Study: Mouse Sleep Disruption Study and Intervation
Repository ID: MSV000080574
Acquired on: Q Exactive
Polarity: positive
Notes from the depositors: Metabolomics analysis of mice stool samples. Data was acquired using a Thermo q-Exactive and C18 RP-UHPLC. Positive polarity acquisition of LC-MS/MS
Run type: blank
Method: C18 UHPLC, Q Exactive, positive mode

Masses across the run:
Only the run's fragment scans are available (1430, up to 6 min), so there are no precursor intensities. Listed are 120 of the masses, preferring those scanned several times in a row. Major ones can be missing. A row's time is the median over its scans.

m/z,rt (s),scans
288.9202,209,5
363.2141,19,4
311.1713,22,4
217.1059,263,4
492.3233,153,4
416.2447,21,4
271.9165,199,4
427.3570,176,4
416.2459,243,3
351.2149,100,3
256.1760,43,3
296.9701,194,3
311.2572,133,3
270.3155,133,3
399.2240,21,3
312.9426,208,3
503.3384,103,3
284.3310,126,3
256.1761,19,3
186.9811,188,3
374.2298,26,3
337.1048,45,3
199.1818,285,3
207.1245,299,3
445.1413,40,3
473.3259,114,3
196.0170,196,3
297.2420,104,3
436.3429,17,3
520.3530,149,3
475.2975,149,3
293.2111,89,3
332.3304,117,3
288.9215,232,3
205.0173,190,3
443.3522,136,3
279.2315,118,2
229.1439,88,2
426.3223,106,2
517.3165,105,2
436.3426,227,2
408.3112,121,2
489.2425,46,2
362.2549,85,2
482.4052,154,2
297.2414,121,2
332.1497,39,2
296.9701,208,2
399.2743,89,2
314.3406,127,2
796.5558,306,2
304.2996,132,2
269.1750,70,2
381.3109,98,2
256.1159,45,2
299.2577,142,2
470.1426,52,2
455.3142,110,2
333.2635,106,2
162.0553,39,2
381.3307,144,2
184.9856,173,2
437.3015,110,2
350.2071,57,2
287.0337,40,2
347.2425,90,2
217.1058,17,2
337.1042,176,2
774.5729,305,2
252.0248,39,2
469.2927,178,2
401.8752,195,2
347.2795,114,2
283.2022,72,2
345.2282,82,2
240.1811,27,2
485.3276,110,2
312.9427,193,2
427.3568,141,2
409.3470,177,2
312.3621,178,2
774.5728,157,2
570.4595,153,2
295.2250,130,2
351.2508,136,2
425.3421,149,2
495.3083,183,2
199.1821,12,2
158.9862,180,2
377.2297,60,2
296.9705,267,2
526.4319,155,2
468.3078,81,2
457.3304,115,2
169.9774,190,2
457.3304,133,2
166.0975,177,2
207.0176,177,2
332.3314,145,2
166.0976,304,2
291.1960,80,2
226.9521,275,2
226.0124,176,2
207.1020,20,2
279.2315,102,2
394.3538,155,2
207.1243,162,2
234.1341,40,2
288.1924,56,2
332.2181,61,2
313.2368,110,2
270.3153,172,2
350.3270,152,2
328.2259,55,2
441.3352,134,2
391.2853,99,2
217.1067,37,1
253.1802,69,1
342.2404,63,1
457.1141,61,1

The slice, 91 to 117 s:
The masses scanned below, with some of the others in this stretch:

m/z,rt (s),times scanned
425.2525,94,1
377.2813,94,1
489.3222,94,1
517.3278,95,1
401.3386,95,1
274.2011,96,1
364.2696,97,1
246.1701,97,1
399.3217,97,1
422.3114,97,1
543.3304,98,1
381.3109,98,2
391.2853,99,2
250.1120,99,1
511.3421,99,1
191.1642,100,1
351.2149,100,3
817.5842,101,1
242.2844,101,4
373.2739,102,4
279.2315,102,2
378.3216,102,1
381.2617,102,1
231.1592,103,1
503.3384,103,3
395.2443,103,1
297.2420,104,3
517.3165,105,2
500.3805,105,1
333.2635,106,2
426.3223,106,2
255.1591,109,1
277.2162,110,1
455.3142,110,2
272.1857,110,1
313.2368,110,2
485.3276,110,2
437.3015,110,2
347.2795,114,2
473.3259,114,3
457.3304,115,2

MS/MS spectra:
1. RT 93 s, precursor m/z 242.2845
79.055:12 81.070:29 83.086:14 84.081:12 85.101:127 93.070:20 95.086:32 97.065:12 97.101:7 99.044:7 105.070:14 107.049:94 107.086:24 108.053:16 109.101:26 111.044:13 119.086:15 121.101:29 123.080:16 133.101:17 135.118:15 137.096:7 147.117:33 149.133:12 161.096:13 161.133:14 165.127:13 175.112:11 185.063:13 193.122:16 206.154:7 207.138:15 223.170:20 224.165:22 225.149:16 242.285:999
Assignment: Best ion formula, uncertain: C16H36N+.

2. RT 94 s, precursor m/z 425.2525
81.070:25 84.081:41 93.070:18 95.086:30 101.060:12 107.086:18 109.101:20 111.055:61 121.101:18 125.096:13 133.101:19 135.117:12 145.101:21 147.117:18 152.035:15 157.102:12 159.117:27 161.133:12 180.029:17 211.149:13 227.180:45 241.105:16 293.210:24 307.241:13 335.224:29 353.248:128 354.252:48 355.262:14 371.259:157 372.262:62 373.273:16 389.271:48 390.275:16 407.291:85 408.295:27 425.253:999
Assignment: Neutral losses: C5H8O4 to 293.210. Best ion formula, uncertain: C18H37N2O9+. This ion alone may not settle the call.

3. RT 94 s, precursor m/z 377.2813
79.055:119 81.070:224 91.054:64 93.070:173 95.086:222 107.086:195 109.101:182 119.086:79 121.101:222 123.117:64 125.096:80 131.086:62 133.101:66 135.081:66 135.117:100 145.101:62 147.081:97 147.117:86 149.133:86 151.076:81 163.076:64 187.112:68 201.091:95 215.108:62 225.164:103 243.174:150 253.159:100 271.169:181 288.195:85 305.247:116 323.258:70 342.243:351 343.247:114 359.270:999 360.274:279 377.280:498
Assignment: Neutral losses: H2O to 359.270, H2O + NH3 to 342.243. Low-mass fragments fit 121.101 C9H13+, 109.101 C8H13+, 107.086 C8H11+, 95.086 C7H11+, 81.070 C6H9+. Ranked ion formulas (unconfirmed): C22H37N2O3+ 0.22. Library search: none. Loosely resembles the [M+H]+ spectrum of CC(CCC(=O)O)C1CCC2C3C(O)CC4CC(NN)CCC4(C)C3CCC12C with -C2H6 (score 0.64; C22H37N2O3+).

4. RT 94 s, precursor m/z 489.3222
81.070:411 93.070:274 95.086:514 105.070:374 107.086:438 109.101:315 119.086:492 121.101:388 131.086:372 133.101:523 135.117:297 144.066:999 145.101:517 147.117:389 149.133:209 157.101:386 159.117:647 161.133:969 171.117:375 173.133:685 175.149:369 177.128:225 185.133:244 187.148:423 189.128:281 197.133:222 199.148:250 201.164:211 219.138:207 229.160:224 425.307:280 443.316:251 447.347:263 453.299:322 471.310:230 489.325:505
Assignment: Neutral losses: CH2O2 to 443.316, CH2O2 + H2O to 425.307. Likely formula C29H44O6 ([M+H]+, ion C29H45O6+). (p = 0.80). Likely class: Prenol lipids.
Possible structures for C29H44O6 [M+H]+ (probability): CC1(C)CCC2(C(=O)O)CCC3=C(CCC4C3(C)CCC3C4(C)CC(O)C(O)C3(C)C(=O)O)C2C1: 0.28; other: 0.72

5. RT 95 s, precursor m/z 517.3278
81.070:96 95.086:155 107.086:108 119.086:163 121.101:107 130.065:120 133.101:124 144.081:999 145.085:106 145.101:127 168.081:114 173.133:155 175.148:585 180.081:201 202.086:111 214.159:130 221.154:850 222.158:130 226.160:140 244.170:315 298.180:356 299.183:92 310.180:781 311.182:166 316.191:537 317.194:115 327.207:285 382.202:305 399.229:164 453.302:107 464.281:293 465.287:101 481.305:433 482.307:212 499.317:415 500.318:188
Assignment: Fragments: 221.154 C14H21O2+, 144.081 C10H10N+. Formula C29H44N2O6 ([M+H]+), rings plus double bonds: 9. No structure assigned.

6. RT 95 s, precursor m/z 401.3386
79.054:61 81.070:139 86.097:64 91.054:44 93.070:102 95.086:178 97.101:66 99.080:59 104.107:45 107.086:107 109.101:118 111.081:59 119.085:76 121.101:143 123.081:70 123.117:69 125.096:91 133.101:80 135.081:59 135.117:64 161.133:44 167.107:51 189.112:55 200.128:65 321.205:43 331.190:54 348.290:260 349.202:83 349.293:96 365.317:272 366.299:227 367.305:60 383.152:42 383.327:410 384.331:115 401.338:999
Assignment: Neutral losses: H2O to 383.327, 2 H2O to 365.317. Likely formula C22H44N2O4 ([M+H]+, ion C22H45N2O4+). (p = 0.85)

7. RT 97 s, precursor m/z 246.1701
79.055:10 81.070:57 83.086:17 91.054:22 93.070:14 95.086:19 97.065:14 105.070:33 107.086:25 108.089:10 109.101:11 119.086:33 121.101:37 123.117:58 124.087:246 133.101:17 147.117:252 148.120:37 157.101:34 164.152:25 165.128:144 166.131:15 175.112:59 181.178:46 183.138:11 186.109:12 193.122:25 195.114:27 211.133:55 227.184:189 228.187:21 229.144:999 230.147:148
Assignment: Neutral losses: NH3 to 229.144. Assigned product ions: 229.144 C12H21O4+, 165.128 C11H17O+, 147.117 C11H15+. Tentatively the lipid FA 12:2;O2 (C12H20O4, [M+NH4]+). (p = 0.57)

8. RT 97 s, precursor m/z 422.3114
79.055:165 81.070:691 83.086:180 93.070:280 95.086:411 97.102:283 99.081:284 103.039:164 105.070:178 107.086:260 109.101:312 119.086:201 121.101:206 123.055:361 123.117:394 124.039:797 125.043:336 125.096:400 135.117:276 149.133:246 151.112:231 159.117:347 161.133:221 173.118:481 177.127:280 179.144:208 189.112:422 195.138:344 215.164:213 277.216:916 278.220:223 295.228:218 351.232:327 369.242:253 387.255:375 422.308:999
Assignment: Composition C21H44NO7+; not identified further. (p = 0.97) Likely class: Fatty Acyls.

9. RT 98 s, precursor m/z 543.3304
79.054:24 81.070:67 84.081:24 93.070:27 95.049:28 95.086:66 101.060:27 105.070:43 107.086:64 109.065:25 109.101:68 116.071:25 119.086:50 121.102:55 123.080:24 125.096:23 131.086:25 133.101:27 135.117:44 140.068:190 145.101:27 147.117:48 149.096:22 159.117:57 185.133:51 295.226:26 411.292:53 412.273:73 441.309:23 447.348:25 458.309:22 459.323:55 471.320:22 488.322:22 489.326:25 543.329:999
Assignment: Low-mass fragments fit 159.117 C12H15+, 109.101 C8H13+, 107.086 C8H11+, 95.086 C7H11+, 81.070 C6H9+. No confident formula. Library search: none.

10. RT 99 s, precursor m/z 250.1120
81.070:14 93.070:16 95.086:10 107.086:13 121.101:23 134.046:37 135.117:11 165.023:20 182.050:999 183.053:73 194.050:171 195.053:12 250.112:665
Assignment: Neutral losses: C4H8 to 194.050, C5H8 to 182.050. Fragments: 194.050 C7H8N5S+, 182.050 C6H8N5S+. Tentatively N-(3-methylbut-2-enyl)-2-methylsulfanyl-7H-purin-6-amine, CSc1nc(NCC=C(C)C)c2[nH]cnc2n1 (C11H15N5S, [M+H]+). (p = 0.58).
Possible structures for C11H15N5S [M+H]+ (probability): N-(3-methylbut-2-enyl)-2-methylsulfanyl-7H-purin-6-amine, CSc1nc(NCC=C(C)C)c2[nH]cnc2n1: 0.58; other: 0.42

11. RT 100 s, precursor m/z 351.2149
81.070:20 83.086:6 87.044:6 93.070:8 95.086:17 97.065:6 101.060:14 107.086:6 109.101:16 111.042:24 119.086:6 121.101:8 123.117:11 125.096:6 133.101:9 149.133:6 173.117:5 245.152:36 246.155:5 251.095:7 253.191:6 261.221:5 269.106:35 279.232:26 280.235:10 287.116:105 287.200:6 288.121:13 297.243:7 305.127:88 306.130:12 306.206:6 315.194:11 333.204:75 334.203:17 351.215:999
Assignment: Neutral losses: H2O to 333.204, 2 H2O to 315.194. Peaks explained: 333.204 C18H30NaO4+, 245.152 C14H22NaO2+, 111.042 C4H8NaO2+, 81.070 C6H9+. Likely formula C18H32O5 ([M+Na]+, ion C18H32NaO5+).

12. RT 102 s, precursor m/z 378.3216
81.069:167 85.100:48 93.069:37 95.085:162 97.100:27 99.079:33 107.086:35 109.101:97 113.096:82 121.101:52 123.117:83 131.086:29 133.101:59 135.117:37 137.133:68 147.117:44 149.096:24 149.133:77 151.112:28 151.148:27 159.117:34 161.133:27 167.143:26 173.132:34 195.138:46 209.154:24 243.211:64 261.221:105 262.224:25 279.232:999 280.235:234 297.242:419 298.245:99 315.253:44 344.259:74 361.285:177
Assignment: Likely formula C20H40O5 ([M+NH4]+, ion C20H44NO5+). (p = 0.76)

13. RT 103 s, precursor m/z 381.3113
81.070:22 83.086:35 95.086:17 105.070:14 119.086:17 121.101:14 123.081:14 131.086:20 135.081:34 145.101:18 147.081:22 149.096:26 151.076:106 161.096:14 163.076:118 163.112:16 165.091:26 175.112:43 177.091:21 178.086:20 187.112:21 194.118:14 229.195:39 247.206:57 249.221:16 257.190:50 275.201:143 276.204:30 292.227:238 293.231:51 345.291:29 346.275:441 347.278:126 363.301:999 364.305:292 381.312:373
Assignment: Neutral losses: H2O to 363.301, H2O + NH3 to 346.275. Best ion formula, uncertain: C22H41N2O3+. (p = 0.82)

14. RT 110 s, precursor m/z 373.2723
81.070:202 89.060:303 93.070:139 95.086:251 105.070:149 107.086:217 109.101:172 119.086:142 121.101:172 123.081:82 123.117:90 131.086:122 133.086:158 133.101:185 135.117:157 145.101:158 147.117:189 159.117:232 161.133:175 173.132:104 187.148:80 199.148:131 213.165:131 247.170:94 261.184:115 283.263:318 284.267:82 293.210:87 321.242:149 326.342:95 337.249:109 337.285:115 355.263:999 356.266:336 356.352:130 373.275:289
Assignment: Assigned ions: 355.263 C24H35O2+, 159.117 C12H15+, 95.086 C7H11+. Composition C24H37O3+; not identified further. (p = 1.00)

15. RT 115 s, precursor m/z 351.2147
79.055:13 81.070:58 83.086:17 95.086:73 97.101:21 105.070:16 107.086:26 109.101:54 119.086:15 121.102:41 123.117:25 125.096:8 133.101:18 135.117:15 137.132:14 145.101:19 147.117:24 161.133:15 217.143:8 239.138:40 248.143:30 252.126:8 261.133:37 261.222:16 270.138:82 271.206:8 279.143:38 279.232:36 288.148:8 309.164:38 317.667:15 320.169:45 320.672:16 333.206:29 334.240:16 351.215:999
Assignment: Neutral losses: H2O to 333.206. Best ion formula, uncertain: C18H32NaO5+. This spectrum alone may not be enough to confirm it. (p = 0.65)

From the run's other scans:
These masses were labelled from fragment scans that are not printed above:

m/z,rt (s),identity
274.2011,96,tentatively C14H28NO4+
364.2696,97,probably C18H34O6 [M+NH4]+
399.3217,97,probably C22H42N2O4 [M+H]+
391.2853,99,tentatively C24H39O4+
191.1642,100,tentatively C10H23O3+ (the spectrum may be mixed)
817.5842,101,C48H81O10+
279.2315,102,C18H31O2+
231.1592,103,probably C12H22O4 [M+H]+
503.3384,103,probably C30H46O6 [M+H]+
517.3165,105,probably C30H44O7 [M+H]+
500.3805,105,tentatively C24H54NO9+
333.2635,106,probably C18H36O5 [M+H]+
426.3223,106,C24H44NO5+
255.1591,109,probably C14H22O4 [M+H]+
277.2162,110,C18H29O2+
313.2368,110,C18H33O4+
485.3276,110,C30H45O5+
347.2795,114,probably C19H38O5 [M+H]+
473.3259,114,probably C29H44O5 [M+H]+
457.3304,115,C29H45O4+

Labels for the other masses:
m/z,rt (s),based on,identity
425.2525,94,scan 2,tentatively C18H37N2O9+
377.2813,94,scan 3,unknown
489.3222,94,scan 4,probably C29H44O6 [M+H]+
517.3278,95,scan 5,probably C29H44N2O6 [M+H]+
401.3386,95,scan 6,probably C22H44N2O4 [M+H]+
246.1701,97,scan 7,"tentatively FA 12:2;O2, C12H20O4 [M+NH4]+"
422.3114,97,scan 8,C21H44NO7+
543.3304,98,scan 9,unknown
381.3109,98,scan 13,tentatively C22H41N2O3+
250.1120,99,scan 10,"tentatively N-(3-methylbut-2-enyl)-2-methylsulfanyl-7H-purin-6-amine, C11H15N5S [M+H]+"
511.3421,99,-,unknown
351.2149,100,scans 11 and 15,probably C18H32O5 [M+Na]+
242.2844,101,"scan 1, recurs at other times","tentatively C16H36N+ (perhaps background, or a peak's tail)"
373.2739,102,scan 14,C24H37O3+
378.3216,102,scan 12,probably C20H40O5 [M+NH4]+
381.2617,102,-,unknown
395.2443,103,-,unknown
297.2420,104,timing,probably [M+H-2H2O]+ of the molecule that gives 333.2635 (C18H36O5)
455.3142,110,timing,probably [M+H-H2O]+ of the molecule that gives 473.3259 (C29H44O5)
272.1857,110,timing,probably [M+NH4]+ of the molecule that gives 255.1591 (C14H22O4)
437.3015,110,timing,probably [M+H-2H2O]+ of the molecule that gives 473.3259 (C29H44O5)

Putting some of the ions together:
- At 106 s, 2 masses probably come from one molecule, C18H36O5: 333.2635 [M+H]+ and 297.2420 [M+H-2H2O]+.
- At 109 s, 2 masses probably come from one molecule, C14H22O4: 255.1591 [M+H]+ and 272.1857 [M+NH4]+.
- At 114 s, 3 masses probably come from one molecule, C29H44O5: 473.3259 [M+H]+, 455.3142 [M+H-H2O]+ and 437.3015 [M+H-2H2O]+.